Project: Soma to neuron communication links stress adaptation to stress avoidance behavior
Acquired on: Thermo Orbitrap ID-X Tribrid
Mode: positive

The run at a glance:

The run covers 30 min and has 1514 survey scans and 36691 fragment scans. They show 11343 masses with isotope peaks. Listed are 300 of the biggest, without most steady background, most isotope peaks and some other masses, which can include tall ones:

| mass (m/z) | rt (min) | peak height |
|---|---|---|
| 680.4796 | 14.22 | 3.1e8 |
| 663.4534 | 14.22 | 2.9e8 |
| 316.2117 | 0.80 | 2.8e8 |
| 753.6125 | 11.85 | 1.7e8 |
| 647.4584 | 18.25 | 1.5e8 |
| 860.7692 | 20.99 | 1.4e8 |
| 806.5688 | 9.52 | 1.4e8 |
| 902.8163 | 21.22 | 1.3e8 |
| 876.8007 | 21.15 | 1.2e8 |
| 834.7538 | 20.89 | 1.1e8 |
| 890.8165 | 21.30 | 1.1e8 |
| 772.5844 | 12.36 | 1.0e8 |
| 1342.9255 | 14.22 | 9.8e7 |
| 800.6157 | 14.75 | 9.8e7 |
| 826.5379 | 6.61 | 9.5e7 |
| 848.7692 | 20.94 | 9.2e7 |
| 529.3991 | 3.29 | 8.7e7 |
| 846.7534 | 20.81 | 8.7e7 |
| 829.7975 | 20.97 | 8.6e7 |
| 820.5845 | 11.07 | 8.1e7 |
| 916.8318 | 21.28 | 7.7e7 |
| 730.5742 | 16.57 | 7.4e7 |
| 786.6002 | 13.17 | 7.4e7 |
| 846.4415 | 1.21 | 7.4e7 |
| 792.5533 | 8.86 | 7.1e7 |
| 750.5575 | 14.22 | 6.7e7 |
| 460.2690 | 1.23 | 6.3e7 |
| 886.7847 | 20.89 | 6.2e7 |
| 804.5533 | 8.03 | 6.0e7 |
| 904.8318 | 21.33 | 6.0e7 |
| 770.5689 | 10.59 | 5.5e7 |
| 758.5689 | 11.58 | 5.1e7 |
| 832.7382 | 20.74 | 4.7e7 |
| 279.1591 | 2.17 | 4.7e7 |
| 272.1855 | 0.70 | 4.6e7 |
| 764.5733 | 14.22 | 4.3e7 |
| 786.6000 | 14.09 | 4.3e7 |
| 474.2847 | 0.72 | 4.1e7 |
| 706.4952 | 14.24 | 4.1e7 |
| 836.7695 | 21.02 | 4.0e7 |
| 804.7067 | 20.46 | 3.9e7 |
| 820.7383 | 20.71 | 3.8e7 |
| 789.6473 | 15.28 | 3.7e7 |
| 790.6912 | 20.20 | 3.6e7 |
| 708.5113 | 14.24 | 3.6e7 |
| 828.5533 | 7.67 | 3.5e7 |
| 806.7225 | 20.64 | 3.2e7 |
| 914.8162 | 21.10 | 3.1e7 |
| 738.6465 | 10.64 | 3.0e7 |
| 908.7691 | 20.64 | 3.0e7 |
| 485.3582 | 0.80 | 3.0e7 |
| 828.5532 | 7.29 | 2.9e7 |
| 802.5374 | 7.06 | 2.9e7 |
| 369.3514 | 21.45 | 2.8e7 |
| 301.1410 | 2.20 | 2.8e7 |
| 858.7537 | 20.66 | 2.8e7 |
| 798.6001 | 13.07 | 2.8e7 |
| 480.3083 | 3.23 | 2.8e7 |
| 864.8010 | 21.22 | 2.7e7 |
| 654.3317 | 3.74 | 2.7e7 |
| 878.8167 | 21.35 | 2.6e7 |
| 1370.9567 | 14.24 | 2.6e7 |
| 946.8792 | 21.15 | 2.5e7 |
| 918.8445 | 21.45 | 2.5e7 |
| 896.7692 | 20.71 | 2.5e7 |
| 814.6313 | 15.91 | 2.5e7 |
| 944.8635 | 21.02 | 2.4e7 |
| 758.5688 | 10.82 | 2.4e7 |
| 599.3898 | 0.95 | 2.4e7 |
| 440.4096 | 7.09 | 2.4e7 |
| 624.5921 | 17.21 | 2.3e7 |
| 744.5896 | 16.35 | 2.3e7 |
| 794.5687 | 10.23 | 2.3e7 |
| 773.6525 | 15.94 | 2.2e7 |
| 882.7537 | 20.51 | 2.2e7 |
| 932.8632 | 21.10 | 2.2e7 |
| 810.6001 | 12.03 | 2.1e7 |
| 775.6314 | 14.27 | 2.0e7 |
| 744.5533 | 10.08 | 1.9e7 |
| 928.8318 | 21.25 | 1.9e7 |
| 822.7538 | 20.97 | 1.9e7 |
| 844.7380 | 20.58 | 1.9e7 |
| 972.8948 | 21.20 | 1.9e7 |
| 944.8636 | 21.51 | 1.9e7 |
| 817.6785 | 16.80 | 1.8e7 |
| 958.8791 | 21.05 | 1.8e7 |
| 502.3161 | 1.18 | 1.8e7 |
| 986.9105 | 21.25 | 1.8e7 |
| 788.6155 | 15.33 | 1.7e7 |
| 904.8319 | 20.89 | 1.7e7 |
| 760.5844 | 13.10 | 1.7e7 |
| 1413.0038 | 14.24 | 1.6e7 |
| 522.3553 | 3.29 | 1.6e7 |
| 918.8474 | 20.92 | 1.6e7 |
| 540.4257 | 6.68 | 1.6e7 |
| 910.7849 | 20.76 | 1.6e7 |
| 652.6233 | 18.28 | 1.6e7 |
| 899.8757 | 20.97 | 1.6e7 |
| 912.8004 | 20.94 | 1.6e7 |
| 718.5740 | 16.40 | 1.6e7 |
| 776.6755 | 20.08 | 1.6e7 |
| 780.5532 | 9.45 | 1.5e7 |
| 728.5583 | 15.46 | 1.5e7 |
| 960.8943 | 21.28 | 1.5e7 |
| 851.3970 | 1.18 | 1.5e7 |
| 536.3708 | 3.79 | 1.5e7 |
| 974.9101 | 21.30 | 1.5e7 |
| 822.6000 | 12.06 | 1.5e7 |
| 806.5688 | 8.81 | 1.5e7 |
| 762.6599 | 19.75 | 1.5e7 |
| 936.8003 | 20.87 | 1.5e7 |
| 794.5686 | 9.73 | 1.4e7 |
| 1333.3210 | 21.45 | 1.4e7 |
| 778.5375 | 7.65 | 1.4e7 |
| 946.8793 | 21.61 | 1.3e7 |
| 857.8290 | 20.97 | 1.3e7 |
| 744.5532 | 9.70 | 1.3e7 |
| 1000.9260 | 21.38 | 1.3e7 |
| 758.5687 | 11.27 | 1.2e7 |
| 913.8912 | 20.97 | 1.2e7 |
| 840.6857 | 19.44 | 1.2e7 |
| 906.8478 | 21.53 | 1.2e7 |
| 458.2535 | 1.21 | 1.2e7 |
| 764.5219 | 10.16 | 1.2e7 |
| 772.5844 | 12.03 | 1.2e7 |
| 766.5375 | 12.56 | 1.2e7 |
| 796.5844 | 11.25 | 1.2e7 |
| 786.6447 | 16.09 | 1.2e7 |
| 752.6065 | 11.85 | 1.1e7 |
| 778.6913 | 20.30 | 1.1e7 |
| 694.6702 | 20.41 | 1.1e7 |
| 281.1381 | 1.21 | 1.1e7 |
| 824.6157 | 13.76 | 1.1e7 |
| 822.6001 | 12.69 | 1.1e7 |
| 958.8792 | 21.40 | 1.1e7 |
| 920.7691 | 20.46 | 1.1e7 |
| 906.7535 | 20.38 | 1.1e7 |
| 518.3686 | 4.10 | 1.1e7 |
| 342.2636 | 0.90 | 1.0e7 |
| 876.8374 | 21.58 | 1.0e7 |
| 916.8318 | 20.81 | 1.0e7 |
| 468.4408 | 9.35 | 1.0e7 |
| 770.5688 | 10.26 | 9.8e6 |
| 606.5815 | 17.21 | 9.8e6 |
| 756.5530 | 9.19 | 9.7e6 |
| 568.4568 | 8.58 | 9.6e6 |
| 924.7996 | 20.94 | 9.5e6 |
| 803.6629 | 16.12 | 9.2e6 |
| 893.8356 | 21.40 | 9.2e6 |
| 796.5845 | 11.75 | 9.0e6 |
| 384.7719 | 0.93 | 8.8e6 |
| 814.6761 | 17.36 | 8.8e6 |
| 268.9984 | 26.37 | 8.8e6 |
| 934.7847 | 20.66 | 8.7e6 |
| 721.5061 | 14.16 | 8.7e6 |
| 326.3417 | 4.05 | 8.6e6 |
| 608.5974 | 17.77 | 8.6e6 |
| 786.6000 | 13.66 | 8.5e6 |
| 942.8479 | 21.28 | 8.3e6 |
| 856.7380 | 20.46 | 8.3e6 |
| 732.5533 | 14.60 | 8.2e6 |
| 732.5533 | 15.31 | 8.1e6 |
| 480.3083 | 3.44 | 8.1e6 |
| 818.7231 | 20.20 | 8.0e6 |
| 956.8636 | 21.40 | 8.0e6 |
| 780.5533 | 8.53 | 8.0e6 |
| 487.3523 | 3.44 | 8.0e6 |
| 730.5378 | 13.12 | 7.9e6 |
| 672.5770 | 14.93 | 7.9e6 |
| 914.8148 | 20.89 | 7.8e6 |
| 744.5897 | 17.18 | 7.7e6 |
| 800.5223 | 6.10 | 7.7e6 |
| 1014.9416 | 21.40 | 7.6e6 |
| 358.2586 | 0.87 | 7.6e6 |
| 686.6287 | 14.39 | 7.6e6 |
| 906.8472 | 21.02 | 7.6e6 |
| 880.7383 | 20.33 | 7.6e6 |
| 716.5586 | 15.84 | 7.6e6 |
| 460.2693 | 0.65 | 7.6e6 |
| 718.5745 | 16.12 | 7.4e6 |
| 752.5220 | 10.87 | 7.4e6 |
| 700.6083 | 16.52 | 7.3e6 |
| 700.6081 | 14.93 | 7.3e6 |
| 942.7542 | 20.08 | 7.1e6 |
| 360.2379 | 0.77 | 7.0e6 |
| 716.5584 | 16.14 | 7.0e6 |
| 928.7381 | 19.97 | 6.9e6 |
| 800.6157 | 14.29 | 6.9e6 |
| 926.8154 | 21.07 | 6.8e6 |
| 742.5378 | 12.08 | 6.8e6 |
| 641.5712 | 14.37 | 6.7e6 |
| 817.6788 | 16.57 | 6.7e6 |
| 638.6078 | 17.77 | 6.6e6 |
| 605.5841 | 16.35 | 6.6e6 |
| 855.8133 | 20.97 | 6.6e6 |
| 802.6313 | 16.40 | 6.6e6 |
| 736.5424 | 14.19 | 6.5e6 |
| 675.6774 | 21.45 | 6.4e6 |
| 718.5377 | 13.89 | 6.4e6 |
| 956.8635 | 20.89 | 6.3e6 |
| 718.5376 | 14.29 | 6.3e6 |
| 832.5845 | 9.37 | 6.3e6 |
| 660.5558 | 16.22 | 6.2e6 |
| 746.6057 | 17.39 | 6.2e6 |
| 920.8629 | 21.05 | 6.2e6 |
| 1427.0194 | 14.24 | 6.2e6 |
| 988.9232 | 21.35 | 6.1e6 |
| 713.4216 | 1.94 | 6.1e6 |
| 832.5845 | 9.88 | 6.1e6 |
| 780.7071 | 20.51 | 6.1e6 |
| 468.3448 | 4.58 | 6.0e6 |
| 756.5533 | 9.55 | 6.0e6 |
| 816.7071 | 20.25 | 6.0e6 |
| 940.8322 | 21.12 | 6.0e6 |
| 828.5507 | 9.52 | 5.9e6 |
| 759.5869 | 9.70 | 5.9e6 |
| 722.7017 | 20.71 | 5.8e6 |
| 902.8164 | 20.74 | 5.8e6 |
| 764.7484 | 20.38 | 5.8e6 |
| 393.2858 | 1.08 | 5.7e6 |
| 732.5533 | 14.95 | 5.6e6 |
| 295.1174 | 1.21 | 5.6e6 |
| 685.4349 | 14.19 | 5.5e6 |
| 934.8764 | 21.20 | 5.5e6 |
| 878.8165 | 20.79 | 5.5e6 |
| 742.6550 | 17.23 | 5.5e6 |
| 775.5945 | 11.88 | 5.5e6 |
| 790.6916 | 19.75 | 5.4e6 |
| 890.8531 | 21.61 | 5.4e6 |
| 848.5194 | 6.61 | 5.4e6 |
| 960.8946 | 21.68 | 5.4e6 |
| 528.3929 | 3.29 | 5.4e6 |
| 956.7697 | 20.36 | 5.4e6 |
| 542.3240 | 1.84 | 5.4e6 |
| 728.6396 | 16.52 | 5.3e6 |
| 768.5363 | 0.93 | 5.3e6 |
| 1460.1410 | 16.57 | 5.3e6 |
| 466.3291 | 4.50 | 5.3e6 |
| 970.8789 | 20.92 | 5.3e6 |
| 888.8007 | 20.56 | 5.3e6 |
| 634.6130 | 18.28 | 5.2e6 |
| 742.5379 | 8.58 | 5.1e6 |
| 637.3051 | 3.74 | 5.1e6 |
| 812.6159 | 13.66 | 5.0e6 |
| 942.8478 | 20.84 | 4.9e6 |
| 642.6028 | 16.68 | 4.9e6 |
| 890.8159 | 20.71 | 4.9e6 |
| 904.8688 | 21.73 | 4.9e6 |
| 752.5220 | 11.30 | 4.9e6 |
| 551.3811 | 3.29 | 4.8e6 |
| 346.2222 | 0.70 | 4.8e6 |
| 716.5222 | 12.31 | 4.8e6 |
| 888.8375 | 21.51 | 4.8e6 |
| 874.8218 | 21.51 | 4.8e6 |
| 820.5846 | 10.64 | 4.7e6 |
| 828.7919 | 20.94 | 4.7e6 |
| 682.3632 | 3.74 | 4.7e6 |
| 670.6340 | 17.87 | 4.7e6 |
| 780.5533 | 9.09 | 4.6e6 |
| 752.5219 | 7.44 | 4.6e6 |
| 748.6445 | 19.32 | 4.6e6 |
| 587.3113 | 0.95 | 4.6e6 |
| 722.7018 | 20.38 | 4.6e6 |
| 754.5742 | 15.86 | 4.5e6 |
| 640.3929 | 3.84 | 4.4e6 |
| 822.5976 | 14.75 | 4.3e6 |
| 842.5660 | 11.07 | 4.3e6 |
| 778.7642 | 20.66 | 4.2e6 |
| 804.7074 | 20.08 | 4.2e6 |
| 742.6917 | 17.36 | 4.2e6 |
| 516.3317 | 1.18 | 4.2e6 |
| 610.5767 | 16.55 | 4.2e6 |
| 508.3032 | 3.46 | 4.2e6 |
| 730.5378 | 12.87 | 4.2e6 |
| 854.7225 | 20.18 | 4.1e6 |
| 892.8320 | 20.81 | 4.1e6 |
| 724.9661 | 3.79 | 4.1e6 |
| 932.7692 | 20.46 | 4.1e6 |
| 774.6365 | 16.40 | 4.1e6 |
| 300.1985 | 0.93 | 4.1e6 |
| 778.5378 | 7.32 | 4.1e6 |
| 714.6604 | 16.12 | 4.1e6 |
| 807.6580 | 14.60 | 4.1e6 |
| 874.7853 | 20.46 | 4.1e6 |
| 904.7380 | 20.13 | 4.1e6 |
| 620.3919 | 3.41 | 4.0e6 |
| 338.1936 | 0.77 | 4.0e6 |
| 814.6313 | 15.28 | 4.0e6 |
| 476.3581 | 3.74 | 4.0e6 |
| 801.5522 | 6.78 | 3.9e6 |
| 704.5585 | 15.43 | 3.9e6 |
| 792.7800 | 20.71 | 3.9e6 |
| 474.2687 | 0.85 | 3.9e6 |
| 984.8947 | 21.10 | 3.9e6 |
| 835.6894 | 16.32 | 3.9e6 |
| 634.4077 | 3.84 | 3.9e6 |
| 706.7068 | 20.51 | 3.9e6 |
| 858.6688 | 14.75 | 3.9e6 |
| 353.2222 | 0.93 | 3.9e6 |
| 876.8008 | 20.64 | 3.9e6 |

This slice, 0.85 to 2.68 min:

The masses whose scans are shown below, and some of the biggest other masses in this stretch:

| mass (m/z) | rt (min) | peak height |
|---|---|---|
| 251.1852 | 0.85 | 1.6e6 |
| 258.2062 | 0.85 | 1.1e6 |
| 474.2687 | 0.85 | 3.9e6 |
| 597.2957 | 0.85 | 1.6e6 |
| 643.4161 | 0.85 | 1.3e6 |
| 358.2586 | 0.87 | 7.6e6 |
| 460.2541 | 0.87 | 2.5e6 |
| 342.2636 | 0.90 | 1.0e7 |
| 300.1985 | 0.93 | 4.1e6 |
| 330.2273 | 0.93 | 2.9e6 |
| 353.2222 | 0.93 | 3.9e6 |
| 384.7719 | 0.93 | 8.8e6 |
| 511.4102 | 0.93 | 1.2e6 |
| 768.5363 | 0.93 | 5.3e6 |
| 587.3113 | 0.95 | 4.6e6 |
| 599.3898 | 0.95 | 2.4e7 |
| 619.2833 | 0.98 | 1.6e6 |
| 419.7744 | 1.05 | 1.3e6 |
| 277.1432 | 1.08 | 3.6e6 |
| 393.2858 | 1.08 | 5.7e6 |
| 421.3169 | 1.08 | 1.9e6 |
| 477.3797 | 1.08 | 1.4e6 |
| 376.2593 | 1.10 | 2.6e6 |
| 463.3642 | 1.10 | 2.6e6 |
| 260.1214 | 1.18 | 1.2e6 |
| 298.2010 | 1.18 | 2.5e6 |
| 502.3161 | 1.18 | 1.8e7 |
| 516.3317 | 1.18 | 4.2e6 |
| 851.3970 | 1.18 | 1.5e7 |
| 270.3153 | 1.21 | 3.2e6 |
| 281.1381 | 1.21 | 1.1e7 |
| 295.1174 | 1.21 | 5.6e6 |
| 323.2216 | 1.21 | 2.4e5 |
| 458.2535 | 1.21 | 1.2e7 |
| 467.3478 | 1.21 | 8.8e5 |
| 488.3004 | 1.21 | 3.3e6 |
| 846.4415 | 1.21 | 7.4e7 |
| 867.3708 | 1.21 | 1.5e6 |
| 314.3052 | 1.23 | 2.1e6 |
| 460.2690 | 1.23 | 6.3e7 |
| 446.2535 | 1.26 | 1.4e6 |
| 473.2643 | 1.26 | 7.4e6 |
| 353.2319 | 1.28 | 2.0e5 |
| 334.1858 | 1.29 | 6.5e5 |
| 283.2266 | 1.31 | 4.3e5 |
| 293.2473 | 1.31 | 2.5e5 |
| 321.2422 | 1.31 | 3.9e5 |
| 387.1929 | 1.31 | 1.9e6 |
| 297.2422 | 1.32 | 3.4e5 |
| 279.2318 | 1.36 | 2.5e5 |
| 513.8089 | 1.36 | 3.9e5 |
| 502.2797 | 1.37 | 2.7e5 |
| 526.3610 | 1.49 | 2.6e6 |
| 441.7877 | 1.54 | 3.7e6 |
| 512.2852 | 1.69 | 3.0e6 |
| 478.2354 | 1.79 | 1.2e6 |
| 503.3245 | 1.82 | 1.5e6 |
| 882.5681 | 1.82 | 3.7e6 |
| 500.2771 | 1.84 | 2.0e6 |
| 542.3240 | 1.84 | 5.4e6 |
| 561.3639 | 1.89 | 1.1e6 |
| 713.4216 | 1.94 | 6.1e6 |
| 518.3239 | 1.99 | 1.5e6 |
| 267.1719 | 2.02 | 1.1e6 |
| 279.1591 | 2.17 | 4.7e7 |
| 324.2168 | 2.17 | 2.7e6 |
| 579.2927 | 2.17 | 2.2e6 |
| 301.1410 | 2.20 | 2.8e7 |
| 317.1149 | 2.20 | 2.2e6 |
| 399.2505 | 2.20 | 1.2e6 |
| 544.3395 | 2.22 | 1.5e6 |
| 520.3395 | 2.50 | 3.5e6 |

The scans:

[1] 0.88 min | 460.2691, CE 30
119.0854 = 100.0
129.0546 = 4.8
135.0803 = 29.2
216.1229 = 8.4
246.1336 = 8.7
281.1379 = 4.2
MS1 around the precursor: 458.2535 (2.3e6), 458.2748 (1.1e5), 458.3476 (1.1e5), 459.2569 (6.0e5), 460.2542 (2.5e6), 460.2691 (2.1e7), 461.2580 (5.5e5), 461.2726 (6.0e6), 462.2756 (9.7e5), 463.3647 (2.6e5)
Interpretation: Formula only (level 4): ion C26H38NO6+; adduct uncertain.
Fragment ions:
- 281.1379 C15H21O5+
- 246.1336 C11H20NO5+
- 216.1229 C10H18NO4+
- 135.0803 C9H11O+
- 129.0546 C6H9O3+
- 119.0854 C9H11+

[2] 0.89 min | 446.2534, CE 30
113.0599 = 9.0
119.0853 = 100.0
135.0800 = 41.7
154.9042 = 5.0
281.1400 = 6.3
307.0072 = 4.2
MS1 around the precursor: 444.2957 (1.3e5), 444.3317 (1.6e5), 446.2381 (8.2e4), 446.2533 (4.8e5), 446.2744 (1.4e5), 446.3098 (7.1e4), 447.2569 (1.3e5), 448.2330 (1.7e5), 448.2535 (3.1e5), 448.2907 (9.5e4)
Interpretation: Ion C25H36NO6+, likely [M+NH4]+ of C25H32O6; structure open. (p = 0.87).
Chance of each structure for C25H32O6 [M+NH4]+:
- Cc1ccc(C2OC(C(O)CO)C3OC(c4ccc(C)c(C)c4)OC(C)C3O2)cc1C, p=13%
- Cc1ccc(C2OC3COC(c4ccc(C(C)C)cc4)OC3C(C(O)CO)O2)cc1C, p=9%
- Cc1ccc(C2OCC3OC(c4ccc(C(C)C)cc4)OC(C(O)CO)C3O2)cc1C, p=5%
- something else, p=73%
Fragment ions:
- 135.0800 C9H11O+
- 119.0853 C9H11+
- 113.0599 C6H9O2+

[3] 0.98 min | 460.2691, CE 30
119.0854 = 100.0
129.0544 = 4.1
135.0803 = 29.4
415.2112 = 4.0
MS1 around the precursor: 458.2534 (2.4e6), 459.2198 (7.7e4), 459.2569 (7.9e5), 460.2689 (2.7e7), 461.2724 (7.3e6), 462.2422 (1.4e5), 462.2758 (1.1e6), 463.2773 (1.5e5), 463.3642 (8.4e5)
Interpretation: Precursor ion composition C26H38NO6+; no structure assigned.
Fragment ions:
- 415.2112 C24H31O6+
- 135.0803 C9H11O+
- 129.0544 C6H9O3+
- 119.0854 C9H11+

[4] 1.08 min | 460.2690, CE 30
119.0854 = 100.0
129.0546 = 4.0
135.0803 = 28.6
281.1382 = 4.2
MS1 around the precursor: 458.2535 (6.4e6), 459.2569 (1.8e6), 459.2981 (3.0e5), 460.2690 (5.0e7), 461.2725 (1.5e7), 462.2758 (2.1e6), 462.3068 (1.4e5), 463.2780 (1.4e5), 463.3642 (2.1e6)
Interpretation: Formula only (level 4): ion C26H38NO6+; adduct uncertain.
Fragment ions:
- 281.1382 C15H21O5+
- 135.0803 C9H11O+
- 129.0546 C6H9O3+
- 119.0854 C9H11+

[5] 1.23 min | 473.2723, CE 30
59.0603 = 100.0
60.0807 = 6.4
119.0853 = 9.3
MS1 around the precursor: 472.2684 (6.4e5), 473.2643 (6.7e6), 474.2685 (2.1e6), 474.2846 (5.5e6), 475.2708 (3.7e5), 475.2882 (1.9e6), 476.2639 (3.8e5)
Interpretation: Fragments with one fitting formula: 119.0853 C9H11+, 60.0807 C3H10N+, 59.0603 C2H7N2+. No formula scored well. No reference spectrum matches. The spectrum may be mixed.

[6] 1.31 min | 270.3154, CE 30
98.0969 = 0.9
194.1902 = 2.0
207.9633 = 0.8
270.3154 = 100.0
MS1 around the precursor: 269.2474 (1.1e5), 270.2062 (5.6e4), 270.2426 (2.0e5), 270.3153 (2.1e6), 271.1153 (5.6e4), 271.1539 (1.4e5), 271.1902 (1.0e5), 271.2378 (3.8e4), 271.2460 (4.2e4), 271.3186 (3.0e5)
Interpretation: Tentative composition C18H40N+. This scan alone may not settle the call.

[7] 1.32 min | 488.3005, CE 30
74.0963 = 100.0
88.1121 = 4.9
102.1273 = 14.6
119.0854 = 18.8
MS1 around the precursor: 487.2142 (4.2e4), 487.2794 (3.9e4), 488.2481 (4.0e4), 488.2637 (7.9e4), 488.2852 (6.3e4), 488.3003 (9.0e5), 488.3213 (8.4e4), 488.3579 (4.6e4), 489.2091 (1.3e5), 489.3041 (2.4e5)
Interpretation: Tentative composition C28H42NO6+. This scan alone may not settle the call. (p = 0.79).
Fragment ions:
- 119.0854 C9H11+
- 102.1273 C6H16N+
- 88.1121 C5H14N+
- 74.0963 C4H12N+

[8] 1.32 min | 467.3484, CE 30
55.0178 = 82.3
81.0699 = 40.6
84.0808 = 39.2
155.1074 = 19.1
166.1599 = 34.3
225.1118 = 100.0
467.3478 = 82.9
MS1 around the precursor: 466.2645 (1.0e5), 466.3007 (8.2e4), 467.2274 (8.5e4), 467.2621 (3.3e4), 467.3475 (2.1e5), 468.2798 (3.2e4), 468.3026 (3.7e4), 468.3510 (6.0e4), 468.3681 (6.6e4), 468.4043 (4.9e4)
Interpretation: Fragments with one fitting formula: 84.0808 C5H10N+, 81.0699 C6H9+, 55.0178 C3H3O+. Ranked ion formulas (unconfirmed): C26H47N2O5+ 0.38. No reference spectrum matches.

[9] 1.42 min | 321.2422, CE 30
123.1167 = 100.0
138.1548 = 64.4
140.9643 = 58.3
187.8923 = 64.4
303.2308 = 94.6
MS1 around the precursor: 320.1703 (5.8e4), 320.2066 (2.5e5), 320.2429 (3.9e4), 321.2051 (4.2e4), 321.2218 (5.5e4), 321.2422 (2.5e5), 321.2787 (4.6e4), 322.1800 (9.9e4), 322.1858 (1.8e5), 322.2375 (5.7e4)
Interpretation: The ion is C20H33O3+. (p = 0.95).
Fragment ions:
- 303.2308 C20H31O2+
- 123.1167 C9H15+

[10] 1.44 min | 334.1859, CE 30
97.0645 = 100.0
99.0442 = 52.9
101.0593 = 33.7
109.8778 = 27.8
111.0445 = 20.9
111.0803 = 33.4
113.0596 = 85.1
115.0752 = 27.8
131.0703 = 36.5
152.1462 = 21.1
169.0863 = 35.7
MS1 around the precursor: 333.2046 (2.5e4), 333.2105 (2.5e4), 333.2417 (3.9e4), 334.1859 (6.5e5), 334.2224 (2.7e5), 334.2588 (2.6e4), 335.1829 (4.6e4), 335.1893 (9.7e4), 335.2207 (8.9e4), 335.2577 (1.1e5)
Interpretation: The ion is C15H28NO7+. (p = 0.97).
Fragment ions:
- 169.0863 C9H13O3+
- 131.0703 C6H11O3+
- 115.0752 C6H11O2+
- 113.0596 C6H9O2+
- 111.0803 C7H11O+
- 111.0445 C6H7O2+
- 101.0593 C5H9O2+
- 99.0442 C5H7O2+
- 97.0645 C6H9O+

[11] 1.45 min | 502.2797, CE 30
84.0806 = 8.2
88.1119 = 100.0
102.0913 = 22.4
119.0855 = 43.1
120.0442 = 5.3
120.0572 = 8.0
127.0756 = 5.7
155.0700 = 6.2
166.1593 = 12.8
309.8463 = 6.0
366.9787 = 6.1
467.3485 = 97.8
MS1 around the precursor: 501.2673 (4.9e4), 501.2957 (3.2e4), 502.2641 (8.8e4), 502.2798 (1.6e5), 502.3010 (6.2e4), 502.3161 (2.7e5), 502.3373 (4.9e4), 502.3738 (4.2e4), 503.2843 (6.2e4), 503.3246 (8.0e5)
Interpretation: Fragments with one fitting formula: 155.0700 C8H11O3+, 127.0756 C7H11O2+, 119.0855 C9H11+, 102.0913 C5H12NO+, 88.1119 C5H14N+, 84.0806 C5H10N+. No formula scored well. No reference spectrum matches. The spectrum may be mixed.

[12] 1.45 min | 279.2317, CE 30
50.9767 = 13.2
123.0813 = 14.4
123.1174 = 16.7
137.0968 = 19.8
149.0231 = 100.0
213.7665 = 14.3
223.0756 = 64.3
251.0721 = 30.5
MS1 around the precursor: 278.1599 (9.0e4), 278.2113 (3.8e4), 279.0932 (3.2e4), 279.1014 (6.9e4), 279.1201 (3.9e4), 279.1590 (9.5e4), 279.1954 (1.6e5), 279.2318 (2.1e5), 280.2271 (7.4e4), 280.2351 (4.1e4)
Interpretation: The ion is C18H31O2+. This scan alone may not settle the call. Some main peaks are unassigned, so the spectrum may be mixed. The spectrum may be mixed.

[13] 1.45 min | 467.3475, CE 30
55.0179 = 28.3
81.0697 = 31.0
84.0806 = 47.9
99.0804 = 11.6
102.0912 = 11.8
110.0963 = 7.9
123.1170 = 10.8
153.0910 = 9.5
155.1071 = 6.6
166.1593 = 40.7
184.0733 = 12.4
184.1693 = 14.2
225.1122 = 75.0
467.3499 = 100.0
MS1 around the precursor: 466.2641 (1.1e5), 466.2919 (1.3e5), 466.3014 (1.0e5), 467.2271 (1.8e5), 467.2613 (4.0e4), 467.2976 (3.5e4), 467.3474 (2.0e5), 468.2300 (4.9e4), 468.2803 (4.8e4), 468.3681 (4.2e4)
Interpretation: The ion is C26H47N2O5+. This ion alone may not settle the call. (p = 0.91).
Fragment ions:
- 467.3499 C26H47N2O5+ precursor
- 225.1122 C12H17O4+
- 184.1693 C11H22NO+
- 166.1593 C11H20N+
- 155.1071 C9H15O2+
- 153.0910 C9H13O2+
- 123.1170 C9H15+
- 110.0963 C7H12N+
- 102.0912 C5H12NO+
- 99.0804 C6H11O+
- 84.0806 C5H10N+
- 81.0697 C6H9+
- 55.0179 C3H3O+

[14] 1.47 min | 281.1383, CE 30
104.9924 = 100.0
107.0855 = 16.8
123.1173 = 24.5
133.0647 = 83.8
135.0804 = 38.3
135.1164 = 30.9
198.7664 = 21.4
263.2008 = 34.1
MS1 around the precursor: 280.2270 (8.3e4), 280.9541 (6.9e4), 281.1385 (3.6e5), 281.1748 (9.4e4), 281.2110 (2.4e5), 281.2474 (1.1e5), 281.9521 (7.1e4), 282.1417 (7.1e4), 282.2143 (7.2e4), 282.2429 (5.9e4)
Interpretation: Tentative composition C15H21O5+. (p = 0.81) The spectrum may be mixed.
Chance of each structure for C15H20O5 [M+H]+:
- Phaseic acid, CC(C=CC1(O)C2(C)COC1(C)CC(=O)C2)=CC(=O)O, p=20%
- something else, p=80%
Fragment ions:
- 135.1164 C10H15+
- 135.0804 C9H11O+
- 133.0647 C9H9O+
- 123.1173 C9H15+
- 107.0855 C8H11+

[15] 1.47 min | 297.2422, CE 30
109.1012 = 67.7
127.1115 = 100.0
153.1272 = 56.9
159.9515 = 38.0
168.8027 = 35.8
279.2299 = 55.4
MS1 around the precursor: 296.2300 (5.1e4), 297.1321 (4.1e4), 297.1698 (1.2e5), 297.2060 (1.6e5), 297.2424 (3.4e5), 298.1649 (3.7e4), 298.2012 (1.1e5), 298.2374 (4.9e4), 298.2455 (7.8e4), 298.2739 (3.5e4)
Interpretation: The ion is C18H33O3+. (p = 0.99).
Chance of each structure for C18H32O3 [M+H]+:
- CCCCCCCC(=O)OC1CC2CCC1(C)OC2(C)C, p=15%
- something else, p=85%
Fragment ions:
- 153.1272 C10H17O+
- 127.1115 C8H15O+
- 109.1012 C8H13+

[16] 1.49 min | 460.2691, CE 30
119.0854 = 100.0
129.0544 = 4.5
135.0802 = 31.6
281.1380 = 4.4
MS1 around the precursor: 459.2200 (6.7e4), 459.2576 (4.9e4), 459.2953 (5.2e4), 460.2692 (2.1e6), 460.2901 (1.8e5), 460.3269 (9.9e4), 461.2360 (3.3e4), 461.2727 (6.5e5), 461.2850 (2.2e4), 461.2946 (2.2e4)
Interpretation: Precursor ion composition C26H38NO6+; no structure assigned.
Fragment ions:
- 281.1380 C15H21O5+
- 135.0802 C9H11O+
- 129.0544 C6H9O3+
- 119.0854 C9H11+

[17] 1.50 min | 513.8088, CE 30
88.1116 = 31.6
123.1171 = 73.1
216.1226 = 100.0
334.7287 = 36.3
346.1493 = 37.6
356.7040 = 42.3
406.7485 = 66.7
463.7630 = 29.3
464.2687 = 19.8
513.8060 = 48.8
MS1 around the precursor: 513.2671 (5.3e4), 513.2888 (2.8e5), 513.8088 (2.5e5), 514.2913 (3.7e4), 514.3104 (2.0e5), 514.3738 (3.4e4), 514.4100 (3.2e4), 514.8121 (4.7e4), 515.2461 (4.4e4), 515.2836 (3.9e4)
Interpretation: Fragments with one fitting formula: 123.1171 C9H15+, 88.1116 C5H14N+. No formula scored well. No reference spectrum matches. The spectrum may be mixed.

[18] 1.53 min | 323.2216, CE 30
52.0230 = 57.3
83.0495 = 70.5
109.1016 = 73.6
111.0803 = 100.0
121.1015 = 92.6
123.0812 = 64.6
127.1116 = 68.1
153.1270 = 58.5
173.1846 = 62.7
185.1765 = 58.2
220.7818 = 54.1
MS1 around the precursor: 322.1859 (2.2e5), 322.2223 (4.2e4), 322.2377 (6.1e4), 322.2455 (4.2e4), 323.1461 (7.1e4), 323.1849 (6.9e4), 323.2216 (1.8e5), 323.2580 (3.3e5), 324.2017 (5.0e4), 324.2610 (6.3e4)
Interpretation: Tentative composition C19H31O4+. (p = 0.59) The spectrum may be mixed.
Fragment ions:
- 153.1270 C10H17O+
- 127.1116 C8H15O+
- 123.0812 C8H11O+
- 121.1015 C9H13+
- 111.0803 C7H11O+
- 109.1016 C8H13+
- 83.0495 C5H7O+

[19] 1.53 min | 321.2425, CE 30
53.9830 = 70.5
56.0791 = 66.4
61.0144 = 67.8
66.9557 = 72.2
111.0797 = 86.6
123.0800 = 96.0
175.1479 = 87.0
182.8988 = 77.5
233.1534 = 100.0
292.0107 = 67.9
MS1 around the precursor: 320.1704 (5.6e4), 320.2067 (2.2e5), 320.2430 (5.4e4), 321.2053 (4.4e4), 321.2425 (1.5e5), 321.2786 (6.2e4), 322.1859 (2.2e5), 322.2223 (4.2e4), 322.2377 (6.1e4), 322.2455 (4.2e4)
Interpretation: Tentative composition C20H33O3+. The spectrum may be mixed.

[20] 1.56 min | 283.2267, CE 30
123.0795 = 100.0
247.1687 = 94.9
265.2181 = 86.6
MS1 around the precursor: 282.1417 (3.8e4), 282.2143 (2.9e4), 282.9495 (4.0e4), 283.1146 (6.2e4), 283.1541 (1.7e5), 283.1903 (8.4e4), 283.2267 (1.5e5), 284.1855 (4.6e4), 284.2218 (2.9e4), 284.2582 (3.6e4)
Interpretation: Tentative composition C17H31O3+. The spectrum may be mixed.

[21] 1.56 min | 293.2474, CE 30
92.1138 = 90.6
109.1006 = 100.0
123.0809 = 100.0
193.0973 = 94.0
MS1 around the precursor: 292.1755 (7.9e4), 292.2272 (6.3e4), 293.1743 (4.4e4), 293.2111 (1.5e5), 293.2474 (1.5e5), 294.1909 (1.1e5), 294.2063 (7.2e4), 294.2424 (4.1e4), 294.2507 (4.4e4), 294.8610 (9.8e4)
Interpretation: The ion is C19H33O2+. (p = 0.92).
Fragment ions:
- 123.0809 C8H11O+
- 109.1006 C8H13+

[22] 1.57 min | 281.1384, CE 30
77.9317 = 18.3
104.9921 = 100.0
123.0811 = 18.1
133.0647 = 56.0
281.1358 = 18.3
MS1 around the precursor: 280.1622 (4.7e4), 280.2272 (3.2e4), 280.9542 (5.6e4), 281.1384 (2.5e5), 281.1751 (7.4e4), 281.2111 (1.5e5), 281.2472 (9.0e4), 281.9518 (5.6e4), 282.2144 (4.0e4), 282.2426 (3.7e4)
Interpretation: Tentative composition C15H21O5+. This scan alone may not settle the call. Some main peaks are unassigned, so the spectrum may be mixed. The spectrum may be mixed.

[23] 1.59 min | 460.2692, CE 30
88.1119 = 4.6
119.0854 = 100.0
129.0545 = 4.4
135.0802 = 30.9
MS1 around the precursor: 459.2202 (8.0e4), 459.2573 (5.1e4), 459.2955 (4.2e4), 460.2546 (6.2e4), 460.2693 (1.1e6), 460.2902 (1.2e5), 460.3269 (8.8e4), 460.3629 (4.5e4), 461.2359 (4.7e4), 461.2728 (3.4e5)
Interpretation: Tentative composition C26H38NO6+. This scan alone may not settle the call. (p = 0.71).
Fragment ions:
- 135.0802 C9H11O+
- 129.0545 C6H9O3+
- 119.0854 C9H11+
- 88.1119 C5H14N+

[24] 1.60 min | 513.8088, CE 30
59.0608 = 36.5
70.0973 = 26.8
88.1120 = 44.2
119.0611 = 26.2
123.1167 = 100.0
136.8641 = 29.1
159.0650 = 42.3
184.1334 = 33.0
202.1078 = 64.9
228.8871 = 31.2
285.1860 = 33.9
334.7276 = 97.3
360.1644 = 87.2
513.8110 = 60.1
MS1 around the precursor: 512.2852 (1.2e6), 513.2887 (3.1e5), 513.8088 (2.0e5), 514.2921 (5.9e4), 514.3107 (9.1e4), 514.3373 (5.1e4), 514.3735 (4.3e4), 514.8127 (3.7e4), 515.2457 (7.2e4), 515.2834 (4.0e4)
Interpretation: Fragments with one fitting formula: 159.0650 C7H11O4+, 123.1167 C9H15+, 88.1120 C5H14N+. No formula scored well. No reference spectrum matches. The spectrum may be mixed.

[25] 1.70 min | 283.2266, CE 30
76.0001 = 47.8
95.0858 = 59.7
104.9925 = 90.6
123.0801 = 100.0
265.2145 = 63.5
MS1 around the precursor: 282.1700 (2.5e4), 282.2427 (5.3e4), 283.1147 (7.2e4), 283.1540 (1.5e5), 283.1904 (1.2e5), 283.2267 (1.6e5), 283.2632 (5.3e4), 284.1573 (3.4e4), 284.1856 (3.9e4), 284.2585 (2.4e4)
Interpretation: Tentative composition C17H31O3+. This scan alone may not settle the call. The spectrum may be mixed.

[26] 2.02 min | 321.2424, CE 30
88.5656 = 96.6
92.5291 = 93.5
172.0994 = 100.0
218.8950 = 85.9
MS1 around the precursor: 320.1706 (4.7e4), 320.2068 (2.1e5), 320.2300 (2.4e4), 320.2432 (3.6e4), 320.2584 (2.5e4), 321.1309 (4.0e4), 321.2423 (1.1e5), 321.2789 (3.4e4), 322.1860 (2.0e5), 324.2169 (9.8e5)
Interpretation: Tentative composition C20H33O3+. This scan alone may not settle the call. Some main peaks are unassigned, so the spectrum may be mixed. The spectrum may be mixed.

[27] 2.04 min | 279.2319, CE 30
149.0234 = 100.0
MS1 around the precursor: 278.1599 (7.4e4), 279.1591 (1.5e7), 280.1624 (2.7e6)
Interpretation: Tentative composition C18H31O2+. This ion alone may not settle the call. Some main peaks are unassigned, so the spectrum may be mixed. The spectrum may be mixed.

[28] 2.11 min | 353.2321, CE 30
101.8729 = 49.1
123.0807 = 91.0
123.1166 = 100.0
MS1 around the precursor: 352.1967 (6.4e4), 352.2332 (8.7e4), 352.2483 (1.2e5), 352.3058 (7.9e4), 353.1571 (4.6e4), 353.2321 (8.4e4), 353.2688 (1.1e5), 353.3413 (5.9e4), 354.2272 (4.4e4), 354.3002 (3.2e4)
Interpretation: The ion is C20H33O5+. (p = 0.95).
Fragment ions:
- 123.1166 C9H15+
- 123.0807 C8H11O+

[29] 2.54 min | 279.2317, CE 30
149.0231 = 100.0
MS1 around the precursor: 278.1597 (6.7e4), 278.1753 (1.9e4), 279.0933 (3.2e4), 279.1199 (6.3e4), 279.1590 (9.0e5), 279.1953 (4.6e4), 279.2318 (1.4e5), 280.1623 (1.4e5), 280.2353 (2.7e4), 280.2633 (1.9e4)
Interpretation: The ion is C18H31O2+. This scan alone may not settle the call. Some main peaks are unassigned, so the spectrum may be mixed. The spectrum may be mixed.

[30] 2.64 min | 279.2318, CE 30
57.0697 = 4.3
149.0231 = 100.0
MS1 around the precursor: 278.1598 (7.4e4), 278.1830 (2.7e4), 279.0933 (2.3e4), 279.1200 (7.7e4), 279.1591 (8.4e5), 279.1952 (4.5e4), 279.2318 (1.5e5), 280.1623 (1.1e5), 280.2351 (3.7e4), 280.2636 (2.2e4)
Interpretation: The ion is C18H31O2+. This scan alone may not settle the call. Some main peaks are unassigned, so the spectrum may be mixed. The spectrum may be mixed.

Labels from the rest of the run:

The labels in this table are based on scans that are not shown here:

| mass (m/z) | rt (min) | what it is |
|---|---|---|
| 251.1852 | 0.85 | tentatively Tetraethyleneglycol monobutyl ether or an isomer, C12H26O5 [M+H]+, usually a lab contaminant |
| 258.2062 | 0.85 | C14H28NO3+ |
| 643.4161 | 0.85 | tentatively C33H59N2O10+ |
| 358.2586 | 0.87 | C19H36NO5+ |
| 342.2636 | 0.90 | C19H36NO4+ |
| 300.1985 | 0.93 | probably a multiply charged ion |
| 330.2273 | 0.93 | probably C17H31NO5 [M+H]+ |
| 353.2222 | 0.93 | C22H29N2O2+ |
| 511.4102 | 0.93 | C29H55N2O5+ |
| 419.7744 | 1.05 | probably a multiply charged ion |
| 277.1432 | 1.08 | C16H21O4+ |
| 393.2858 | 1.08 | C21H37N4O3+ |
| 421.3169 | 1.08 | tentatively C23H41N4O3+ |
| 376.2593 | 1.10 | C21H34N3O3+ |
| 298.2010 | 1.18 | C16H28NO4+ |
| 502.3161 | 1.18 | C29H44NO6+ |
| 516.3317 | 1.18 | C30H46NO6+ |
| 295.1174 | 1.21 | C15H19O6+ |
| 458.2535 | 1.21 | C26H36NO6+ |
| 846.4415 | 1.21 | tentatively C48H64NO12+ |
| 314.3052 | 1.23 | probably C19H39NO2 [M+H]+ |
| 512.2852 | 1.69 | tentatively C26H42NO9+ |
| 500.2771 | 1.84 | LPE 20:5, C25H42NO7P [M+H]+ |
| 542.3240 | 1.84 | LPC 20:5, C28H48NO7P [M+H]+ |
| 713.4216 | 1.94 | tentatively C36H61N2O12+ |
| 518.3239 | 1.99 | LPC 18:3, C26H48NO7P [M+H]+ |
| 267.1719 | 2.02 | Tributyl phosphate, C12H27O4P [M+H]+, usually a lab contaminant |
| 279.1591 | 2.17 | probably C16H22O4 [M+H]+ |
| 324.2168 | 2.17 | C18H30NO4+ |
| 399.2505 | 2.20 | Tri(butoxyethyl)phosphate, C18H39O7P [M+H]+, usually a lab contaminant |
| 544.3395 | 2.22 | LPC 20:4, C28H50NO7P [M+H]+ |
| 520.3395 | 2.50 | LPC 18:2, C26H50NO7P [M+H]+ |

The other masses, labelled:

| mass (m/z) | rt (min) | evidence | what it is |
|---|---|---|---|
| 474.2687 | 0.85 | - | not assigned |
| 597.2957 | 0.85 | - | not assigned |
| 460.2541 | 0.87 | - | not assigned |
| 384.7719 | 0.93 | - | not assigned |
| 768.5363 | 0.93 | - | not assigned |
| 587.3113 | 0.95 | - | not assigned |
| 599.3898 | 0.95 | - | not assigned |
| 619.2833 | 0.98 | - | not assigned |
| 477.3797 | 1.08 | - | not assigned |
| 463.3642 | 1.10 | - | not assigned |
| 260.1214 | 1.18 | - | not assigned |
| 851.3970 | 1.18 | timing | probably [M+Na]+ of the molecule that gives 846.4415 (tentatively C48H60O12) |
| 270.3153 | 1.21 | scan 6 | tentatively C18H40N+ |
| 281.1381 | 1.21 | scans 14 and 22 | tentatively C15H21O5+ (the spectrum may be mixed) |
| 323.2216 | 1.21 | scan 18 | tentatively C19H31O4+ (the spectrum may be mixed) |
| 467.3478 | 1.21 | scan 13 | probably C26H47N2O5+ |
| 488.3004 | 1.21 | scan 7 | tentatively C28H42NO6+ |
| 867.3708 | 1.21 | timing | probably [M+K]+ of the molecule that gives 846.4415 (tentatively C48H60O12) |
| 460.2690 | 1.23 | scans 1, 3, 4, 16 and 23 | C26H38NO6+ |
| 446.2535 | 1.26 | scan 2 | probably C25H32O6 [M+NH4]+ |
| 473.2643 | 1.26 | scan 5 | not assigned |
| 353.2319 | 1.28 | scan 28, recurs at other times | C20H33O5+ (perhaps background, or a peak's tail) |
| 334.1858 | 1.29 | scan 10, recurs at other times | C15H28NO7+ (perhaps background, or a peak's tail) |
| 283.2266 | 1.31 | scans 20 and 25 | tentatively C17H31O3+ (the spectrum may be mixed) |
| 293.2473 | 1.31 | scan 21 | C19H33O2+ |
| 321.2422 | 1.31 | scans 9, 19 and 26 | C20H33O3+ |
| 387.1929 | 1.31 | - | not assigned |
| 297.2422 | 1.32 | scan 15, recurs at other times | C18H33O3+ (perhaps background, or a peak's tail) |
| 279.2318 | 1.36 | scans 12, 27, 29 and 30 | probably C18H31O2+ (the spectrum may be mixed) |
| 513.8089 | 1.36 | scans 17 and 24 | not assigned |
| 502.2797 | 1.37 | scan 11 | not assigned |
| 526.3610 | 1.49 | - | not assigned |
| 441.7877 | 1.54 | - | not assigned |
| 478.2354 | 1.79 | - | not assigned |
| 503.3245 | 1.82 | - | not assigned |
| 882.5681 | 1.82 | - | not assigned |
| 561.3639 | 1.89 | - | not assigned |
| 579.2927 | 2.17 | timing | probably [2M+Na]+ of the molecule that gives 279.1591 (C16H22O4) |
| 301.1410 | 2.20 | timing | probably [M+Na]+ of the molecule that gives 279.1591 (C16H22O4) |
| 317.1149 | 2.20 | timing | probably [M+K]+ of the molecule that gives 279.1591 (C16H22O4) |

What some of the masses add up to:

- At 1.21 min, 3 masses probably come from one molecule, C48H60O12: 846.4415 [M+NH4]+, 851.3970 [M+Na]+ and 867.3708 [M+K]+.
- At 2.17 min, 4 masses probably come from one molecule, C16H22O4: 279.1591 [M+H]+, 301.1410 [M+Na]+, 317.1149 [M+K]+ and 579.2927 [2M+Na]+.